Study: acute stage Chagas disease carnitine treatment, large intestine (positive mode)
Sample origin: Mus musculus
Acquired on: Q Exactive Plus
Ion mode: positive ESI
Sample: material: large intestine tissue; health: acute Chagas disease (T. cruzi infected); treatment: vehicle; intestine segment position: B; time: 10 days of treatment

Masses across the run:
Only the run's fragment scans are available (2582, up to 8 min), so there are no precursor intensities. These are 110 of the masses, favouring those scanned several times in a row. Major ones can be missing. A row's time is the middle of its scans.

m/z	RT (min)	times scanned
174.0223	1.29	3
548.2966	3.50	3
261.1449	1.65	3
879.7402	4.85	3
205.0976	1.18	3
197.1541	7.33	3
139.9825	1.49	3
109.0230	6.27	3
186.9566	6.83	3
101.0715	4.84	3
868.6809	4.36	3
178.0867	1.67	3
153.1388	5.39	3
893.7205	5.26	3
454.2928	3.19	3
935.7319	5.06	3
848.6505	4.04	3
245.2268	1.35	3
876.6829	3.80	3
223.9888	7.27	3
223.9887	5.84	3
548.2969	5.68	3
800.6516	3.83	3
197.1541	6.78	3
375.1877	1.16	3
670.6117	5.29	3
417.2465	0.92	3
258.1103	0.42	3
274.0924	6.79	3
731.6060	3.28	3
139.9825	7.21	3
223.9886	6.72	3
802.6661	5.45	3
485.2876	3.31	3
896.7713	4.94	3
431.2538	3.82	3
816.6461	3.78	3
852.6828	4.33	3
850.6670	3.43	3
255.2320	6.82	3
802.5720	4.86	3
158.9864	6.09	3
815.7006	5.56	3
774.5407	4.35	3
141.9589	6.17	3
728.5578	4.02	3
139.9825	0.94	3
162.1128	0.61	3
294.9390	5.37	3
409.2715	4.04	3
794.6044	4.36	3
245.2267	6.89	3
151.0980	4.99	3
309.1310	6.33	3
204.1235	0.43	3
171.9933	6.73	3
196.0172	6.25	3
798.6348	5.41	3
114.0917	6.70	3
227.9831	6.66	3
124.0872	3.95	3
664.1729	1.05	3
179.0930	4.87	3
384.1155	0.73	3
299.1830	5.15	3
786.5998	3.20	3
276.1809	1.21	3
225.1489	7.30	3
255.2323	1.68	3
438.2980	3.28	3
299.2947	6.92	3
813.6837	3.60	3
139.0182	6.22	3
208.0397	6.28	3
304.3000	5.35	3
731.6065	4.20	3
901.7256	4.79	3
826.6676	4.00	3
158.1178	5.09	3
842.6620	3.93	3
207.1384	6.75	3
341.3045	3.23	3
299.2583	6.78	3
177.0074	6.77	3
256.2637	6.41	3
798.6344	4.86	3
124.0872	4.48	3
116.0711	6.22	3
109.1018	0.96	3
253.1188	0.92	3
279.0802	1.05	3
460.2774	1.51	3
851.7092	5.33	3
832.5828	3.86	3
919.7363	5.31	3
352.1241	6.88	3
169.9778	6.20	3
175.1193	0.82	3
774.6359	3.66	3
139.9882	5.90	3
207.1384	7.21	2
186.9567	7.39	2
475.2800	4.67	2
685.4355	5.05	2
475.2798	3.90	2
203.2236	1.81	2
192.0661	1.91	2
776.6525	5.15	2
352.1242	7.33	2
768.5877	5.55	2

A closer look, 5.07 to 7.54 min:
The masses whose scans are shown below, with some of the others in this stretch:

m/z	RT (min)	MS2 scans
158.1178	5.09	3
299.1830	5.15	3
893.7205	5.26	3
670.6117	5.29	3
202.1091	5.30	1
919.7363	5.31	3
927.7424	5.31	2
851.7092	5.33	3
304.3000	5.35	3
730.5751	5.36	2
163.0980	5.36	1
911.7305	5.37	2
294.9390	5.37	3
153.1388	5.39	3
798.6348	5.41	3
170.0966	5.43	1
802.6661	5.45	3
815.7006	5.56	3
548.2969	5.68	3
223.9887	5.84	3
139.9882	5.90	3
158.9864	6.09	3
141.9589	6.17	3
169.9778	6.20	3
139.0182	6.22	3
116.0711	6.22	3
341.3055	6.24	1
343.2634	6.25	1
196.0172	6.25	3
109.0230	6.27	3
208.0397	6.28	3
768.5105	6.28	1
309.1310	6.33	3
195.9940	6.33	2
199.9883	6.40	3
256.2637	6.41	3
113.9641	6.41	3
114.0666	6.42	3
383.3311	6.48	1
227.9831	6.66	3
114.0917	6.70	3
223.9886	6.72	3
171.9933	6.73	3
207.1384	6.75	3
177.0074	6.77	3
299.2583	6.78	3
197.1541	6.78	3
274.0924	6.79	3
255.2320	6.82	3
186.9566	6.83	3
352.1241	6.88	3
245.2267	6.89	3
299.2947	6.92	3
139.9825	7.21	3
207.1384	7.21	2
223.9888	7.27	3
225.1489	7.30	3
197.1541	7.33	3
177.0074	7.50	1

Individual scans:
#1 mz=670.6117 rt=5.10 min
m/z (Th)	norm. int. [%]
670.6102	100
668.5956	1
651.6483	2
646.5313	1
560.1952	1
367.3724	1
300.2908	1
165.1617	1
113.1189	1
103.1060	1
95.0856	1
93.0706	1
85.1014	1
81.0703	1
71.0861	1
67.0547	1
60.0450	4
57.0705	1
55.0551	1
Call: Lipid Cer 42:2;O2 (C42H81NO3, [M+Na]+); chains and positions are not fixed. This ion alone may not settle the call. Estimated probability 0.92.
Assigned peaks:
55.0551 C4H7+
57.0705 C4H9+
60.0450 C2H6NO+
67.0547 C5H7+
71.0861 C5H11+
81.0703 C6H9+
85.1014 C6H13+
93.0706 C7H9+
95.0856 C7H11+
300.2908 C18H38NO2+
670.6102 precursor

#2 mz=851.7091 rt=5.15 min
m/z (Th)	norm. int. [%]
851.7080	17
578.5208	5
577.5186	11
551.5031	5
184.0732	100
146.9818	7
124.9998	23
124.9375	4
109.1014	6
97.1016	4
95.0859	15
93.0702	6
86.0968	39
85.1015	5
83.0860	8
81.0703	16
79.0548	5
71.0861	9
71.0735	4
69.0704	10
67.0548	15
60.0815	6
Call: Small ions: 109.1014 C8H13+, 95.0859 C7H11+, 93.0702 C7H9+, 86.0968 C5H12N+, 83.0860 C6H11+, 81.0703 C6H9+, 79.0548 C6H7+, 71.0861 C5H11+, 69.0704 C5H9+, 67.0548 C5H7+, 60.0815 C3H10N+.

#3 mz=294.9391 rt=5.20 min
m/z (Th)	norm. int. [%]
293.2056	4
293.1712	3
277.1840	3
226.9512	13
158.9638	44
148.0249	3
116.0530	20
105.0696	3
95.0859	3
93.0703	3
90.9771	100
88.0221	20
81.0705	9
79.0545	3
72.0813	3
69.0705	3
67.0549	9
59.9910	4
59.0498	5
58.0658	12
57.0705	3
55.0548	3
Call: Reads as salt cluster ion. Estimated probability 0.94.

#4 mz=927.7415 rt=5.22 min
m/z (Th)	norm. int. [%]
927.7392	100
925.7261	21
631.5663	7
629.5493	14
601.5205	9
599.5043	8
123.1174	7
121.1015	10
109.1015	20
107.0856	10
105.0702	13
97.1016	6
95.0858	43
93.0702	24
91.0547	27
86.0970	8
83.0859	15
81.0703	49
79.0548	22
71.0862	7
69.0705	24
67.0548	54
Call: Small ions: 123.1174 C9H15+, 121.1015 C9H13+, 109.1015 C8H13+, 107.0856 C8H11+, 105.0702 C8H9+, 97.1016 C7H13+, 95.0858 C7H11+, 93.0702 C7H9+, 91.0547 C7H7+, 86.0970 C5H12N+, 83.0859 C6H11+, 81.0703 C6H9+, 79.0548 C6H7+, 71.0862 C5H11+, 69.0705 C5H9+, 67.0548 C5H7+.

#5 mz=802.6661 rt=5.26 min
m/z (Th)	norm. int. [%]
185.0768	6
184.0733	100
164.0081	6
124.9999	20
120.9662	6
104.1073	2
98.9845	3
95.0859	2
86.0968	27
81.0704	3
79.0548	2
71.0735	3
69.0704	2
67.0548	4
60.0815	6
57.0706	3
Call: Lipid: PC O-38:1 (C46H92NO7P, [M+H]+).
Assigned peaks:
60.0815 C3H10N+
86.0968 C5H12N+
124.9999 C2H6O4P+
184.0733 C5H15NO4P+

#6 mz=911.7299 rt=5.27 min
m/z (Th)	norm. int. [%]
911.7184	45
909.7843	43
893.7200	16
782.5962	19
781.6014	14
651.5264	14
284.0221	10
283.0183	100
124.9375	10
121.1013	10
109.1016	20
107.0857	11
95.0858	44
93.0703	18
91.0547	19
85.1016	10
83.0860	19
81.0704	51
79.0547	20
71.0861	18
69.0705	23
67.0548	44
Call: Best ion formula, uncertain: C55H100NaO8+. A better scan would help confirm this. Estimated probability 0.90.
Assigned peaks:
67.0548 C5H7+
69.0705 C5H9+
71.0861 C5H11+
79.0547 C6H7+
81.0704 C6H9+
83.0860 C6H11+
85.1016 C6H13+
91.0547 C7H7+
93.0703 C7H9+
95.0858 C7H11+
107.0857 C8H11+
109.1016 C8H13+
121.1013 C9H13+
893.7200 C55H98NaO7+ (loss of H2O)

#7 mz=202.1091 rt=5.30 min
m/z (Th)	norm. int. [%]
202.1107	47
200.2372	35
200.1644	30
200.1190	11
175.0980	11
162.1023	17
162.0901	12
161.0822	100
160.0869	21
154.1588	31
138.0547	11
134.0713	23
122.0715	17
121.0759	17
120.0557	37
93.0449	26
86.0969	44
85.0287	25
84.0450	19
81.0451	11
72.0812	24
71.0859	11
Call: Composition C10H12N5+; not identified further. A better scan would help confirm this. Estimated probability 0.95.
Assigned peaks:
81.0451 C4H5N2+
93.0449 C5H5N2+
120.0557 C6H6N3+ (loss of C4H6N2)
121.0759 C7H9N2+ (loss of C3H3N3)
122.0715 C6H8N3+ (loss of C4H4N2)
134.0713 C7H8N3+ (loss of C3H4N2)
160.0869 C9H10N3+ (loss of CH2N2)
161.0822 C8H9N4+ (loss of C2H3N)
162.0901 C8H10N4+•
162.1023 C9H12N3+ (loss of CN2)
175.0980 C9H11N4+ (loss of HCN)
202.1107 precursor

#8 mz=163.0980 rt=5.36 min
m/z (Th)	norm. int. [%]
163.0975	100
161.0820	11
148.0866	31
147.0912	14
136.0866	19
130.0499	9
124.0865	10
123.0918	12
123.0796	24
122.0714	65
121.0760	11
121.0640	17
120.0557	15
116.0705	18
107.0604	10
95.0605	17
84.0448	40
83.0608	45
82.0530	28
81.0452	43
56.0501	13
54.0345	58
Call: Composition C8H11N4+; not identified further. Estimated probability 0.99.
Assigned peaks:
54.0345 C3H4N+
56.0501 C3H6N+
81.0452 C4H5N2+ (loss of C4H6N2)
83.0608 C4H7N2+ (loss of C4H4N2)
95.0605 C5H7N2+ (loss of C3H4N2)
107.0604 C6H7N2+ (loss of C2H4N2)
120.0557 C6H6N3+ (loss of C2H5N)
121.0640 C6H7N3+•
121.0760 C7H9N2+ (loss of CH2N2)
122.0714 C6H8N3+ (loss of C2H3N)
123.0796 C6H9N3+•
123.0918 C7H11N2+ (loss of CN2)
124.0865 C6H10N3+ (loss of C2HN)
136.0866 C7H10N3+ (loss of HCN)
163.0975 precursor

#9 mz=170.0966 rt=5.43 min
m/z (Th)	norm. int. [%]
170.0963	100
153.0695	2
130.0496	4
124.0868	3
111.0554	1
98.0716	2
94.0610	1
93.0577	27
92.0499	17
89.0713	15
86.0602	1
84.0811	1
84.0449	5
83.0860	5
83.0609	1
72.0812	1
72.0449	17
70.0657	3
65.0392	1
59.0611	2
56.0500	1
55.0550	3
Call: Composition C12H12N+; not identified further. Estimated probability 1.00. Class: Benzene and substituted derivatives.
Assigned peaks:
55.0550 C4H7+
56.0500 C3H6N+
65.0392 C5H5+
70.0657 C4H8N+
92.0499 C6H6N+ (loss of C6H6)
93.0577 C6H7N+•
153.0695 C12H9+ (loss of NH3)
170.0963 precursor

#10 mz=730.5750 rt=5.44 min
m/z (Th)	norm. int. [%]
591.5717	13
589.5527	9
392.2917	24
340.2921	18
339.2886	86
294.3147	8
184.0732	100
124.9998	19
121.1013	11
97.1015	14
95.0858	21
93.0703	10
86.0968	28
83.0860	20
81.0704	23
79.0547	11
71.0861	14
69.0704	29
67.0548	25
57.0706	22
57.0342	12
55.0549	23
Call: Composition C41H81NO7P+; not identified further. Estimated probability 0.99. Class: Glycerophospholipids.
Assigned peaks:
55.0549 C4H7+
57.0342 C3H5O+
57.0706 C4H9+
67.0548 C5H7+
69.0704 C5H9+
71.0861 C5H11+
79.0547 C6H7+
81.0704 C6H9+
83.0860 C6H11+
86.0968 C5H12N+
93.0703 C7H9+
95.0858 C7H11+
97.1015 C7H13+
121.1013 C9H13+
124.9998 C2H6O4P+
184.0732 C5H15NO4P+
294.3147 C20H40N+
339.2886 C21H39O3+
392.2917 C20H43NO4P+
591.5717 C39H75O3+

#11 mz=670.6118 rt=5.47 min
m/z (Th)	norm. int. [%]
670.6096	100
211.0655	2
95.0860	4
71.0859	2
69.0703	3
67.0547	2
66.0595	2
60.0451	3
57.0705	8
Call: Lipid Cer 42:2;O2 (C42H81NO3, [M+Na]+); chains and positions are not fixed. This ion alone may not settle the call. Estimated probability 0.91.
Assigned peaks:
57.0705 C4H9+
60.0451 C2H6NO+
67.0547 C5H7+
69.0703 C5H9+
71.0859 C5H11+
95.0860 C7H11+
670.6096 precursor

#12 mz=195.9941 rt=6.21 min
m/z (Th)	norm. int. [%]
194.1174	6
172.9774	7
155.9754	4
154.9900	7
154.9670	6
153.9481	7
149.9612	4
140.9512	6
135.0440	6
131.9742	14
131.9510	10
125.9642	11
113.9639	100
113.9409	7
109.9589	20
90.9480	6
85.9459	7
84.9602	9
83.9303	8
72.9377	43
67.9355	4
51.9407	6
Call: Reads as inorganic or metal-containing ion. Estimated probability 0.80.

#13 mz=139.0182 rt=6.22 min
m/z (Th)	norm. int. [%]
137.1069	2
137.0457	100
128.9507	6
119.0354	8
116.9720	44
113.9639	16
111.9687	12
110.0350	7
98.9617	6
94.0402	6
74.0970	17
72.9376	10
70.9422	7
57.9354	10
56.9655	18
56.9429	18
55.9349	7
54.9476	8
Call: Reads as inorganic or metal-containing ion. A better scan would help confirm this. Estimated probability 0.78.

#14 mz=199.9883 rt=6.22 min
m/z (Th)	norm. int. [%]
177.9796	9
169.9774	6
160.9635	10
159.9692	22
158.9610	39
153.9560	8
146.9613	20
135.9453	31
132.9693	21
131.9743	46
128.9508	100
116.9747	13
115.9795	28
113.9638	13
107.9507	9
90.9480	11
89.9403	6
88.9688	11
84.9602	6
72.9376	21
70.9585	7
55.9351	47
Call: Reads as inorganic or metal-containing ion. Estimated probability 0.80.

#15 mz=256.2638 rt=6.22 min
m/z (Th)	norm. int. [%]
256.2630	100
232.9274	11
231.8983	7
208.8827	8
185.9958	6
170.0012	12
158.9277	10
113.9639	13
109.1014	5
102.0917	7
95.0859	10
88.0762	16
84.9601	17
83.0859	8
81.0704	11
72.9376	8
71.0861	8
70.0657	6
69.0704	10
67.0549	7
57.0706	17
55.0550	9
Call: Composition C16H34NO+; not identified further. Estimated probability 0.97.
Assigned peaks:
55.0550 C4H7+
57.0706 C4H9+
67.0549 C5H7+
69.0704 C5H9+
70.0657 C4H8N+
71.0861 C5H11+
81.0704 C6H9+
83.0859 C6H11+
88.0762 C4H10NO+
95.0859 C7H11+
102.0917 C5H12NO+
109.1014 C8H13+
256.2630 precursor
Candidates for C16H33NO [M+H]+, with the chance of each:
Palmitamide, CCCCCCCCCCCCCCCC(N)=O, p=11%
not listed, p=89%

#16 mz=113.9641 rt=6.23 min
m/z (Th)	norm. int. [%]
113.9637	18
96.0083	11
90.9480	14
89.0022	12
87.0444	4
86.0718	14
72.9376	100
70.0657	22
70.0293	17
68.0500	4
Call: Reads as inorganic or metal-containing ion. A better scan would help confirm this. Estimated probability 0.78.

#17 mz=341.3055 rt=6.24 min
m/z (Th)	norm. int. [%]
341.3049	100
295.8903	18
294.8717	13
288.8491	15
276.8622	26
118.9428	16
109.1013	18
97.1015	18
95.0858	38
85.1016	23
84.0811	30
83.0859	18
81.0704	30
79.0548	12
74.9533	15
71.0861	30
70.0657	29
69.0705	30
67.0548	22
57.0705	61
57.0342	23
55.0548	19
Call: Small ions: 109.1013 C8H13+, 97.1015 C7H13+, 95.0858 C7H11+, 85.1016 C6H13+, 84.0811 C5H10N+, 83.0859 C6H11+, 81.0704 C6H9+, 79.0548 C6H7+, 71.0861 C5H11+, 70.0657 C4H8N+, 69.0705 C5H9+, 67.0548 C5H7+, 57.0705 C4H9+, 57.0342 C3H5O+, 55.0548 C4H7+.

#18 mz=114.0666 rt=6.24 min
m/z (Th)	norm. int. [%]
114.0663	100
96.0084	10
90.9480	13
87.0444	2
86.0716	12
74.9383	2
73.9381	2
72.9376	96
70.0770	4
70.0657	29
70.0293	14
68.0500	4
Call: Best ion formula, uncertain: C4H8N3O+.

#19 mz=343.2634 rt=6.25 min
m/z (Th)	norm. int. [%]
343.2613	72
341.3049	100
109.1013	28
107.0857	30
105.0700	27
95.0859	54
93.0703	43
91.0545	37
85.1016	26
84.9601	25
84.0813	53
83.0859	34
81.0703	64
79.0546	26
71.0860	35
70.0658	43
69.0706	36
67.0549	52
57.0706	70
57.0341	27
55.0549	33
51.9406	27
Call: Small ions: 109.1013 C8H13+, 107.0857 C8H11+, 105.0700 C8H9+, 95.0859 C7H11+, 93.0703 C7H9+, 91.0545 C7H7+, 85.1016 C6H13+, 84.0813 C5H10N+, 83.0859 C6H11+, 81.0703 C6H9+, 79.0546 C6H7+, 71.0860 C5H11+, 70.0658 C4H8N+, 69.0706 C5H9+, 67.0549 C5H7+, 57.0706 C4H9+, 57.0341 C3H5O+, 55.0549 C4H7+.

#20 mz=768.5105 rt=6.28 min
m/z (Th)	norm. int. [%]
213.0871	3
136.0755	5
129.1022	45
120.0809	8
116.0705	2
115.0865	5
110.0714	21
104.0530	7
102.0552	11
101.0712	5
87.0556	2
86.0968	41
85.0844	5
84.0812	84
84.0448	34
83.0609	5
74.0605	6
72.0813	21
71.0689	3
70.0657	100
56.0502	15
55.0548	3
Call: Small ions: 120.0809 C8H10N+, 115.0865 C5H11N2O+, 110.0714 C5H8N3+, 102.0552 C4H8NO2+, 86.0968 C5H12N+, 84.0812 C5H10N+, 84.0448 C4H6NO+, 83.0609 C4H7N2+, 74.0605 C3H8NO+, 72.0813 C4H10N+, 70.0657 C4H8N+, 56.0502 C3H6N+.

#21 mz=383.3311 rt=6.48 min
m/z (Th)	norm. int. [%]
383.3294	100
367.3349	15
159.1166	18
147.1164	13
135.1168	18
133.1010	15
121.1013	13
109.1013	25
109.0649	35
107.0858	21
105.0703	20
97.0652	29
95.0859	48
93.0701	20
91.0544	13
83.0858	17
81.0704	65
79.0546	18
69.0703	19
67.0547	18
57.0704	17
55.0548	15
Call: Composition C27H43O+; not identified further. Estimated probability 0.99. Class: Steroids and steroid derivatives.
Assigned peaks:
55.0548 C4H7+
57.0704 C4H9+
67.0547 C5H7+
69.0703 C5H9+
79.0546 C6H7+
81.0704 C6H9+
83.0858 C6H11+
91.0544 C7H7+
93.0701 C7H9+
95.0859 C7H11+
97.0652 C6H9O+
105.0703 C8H9+
107.0858 C8H11+
109.0649 C7H9O+
109.1013 C8H13+
121.1013 C9H13+
133.1010 C10H13+
135.1168 C10H15+
147.1164 C11H15+
159.1166 C12H15+
383.3294 precursor

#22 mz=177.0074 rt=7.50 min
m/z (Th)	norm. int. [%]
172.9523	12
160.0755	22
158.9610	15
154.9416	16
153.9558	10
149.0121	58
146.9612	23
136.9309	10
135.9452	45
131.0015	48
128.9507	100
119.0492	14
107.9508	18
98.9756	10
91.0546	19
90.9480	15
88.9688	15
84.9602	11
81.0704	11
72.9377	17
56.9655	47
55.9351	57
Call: Probably not a sample metabolite as such: iron adduct ion, FeC2H9N4O2+. Estimated probability 0.94.

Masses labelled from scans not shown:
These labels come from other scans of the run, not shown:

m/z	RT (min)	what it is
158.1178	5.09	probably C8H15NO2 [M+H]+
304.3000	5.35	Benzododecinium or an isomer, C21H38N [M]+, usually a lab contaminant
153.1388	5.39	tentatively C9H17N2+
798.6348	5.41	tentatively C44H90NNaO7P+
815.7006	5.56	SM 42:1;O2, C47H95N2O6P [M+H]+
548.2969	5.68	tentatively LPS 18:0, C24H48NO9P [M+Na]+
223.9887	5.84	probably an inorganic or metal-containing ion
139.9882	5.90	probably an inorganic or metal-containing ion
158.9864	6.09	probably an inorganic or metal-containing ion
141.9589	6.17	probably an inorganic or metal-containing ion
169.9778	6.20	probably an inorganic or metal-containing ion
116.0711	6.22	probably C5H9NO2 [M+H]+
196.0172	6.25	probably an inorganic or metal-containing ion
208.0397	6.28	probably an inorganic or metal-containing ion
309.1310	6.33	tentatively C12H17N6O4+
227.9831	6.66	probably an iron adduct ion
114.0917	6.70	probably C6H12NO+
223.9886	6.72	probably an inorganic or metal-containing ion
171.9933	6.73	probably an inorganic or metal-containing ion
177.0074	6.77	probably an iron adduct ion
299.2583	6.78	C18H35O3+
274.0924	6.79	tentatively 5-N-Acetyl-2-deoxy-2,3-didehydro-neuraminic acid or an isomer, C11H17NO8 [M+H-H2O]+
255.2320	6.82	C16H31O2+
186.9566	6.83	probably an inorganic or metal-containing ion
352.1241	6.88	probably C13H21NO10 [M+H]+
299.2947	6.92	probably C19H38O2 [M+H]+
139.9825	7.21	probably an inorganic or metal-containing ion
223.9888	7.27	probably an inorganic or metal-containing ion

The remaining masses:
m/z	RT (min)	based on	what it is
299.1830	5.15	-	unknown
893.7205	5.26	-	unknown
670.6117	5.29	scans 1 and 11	likely Cer 42:2;O2, C42H81NO3 [M+Na]+
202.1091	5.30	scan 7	probably C10H12N5+
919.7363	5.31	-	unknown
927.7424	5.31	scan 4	unknown
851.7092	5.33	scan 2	unknown
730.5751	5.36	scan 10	C41H81NO7P+
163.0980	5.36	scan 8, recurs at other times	C8H11N4+ (perhaps background, or a peak's tail)
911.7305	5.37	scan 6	tentatively C55H100NaO8+
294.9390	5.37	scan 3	probably a salt cluster ion
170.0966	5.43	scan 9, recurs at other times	C12H12N+ (perhaps background, or a peak's tail)
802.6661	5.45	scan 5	PC O-38:1, C46H92NO7P [M+H]+
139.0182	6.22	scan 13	probably an inorganic or metal-containing ion
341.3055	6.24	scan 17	unknown
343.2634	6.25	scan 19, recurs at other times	unknown (perhaps background, or a peak's tail)
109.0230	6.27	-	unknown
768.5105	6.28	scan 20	unknown
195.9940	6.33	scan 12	probably an inorganic or metal-containing ion
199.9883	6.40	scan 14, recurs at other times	probably an inorganic or metal-containing ion (perhaps background, or a peak's tail)
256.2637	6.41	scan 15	C16H34NO+
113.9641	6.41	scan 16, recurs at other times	probably an inorganic or metal-containing ion (perhaps background, or a peak's tail)
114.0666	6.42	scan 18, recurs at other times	tentatively C4H8N3O+ (perhaps background, or a peak's tail)
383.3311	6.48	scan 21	C27H43O+
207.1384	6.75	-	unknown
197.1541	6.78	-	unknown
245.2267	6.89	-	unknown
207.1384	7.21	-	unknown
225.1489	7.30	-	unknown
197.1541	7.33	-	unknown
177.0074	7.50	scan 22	probably an iron adduct ion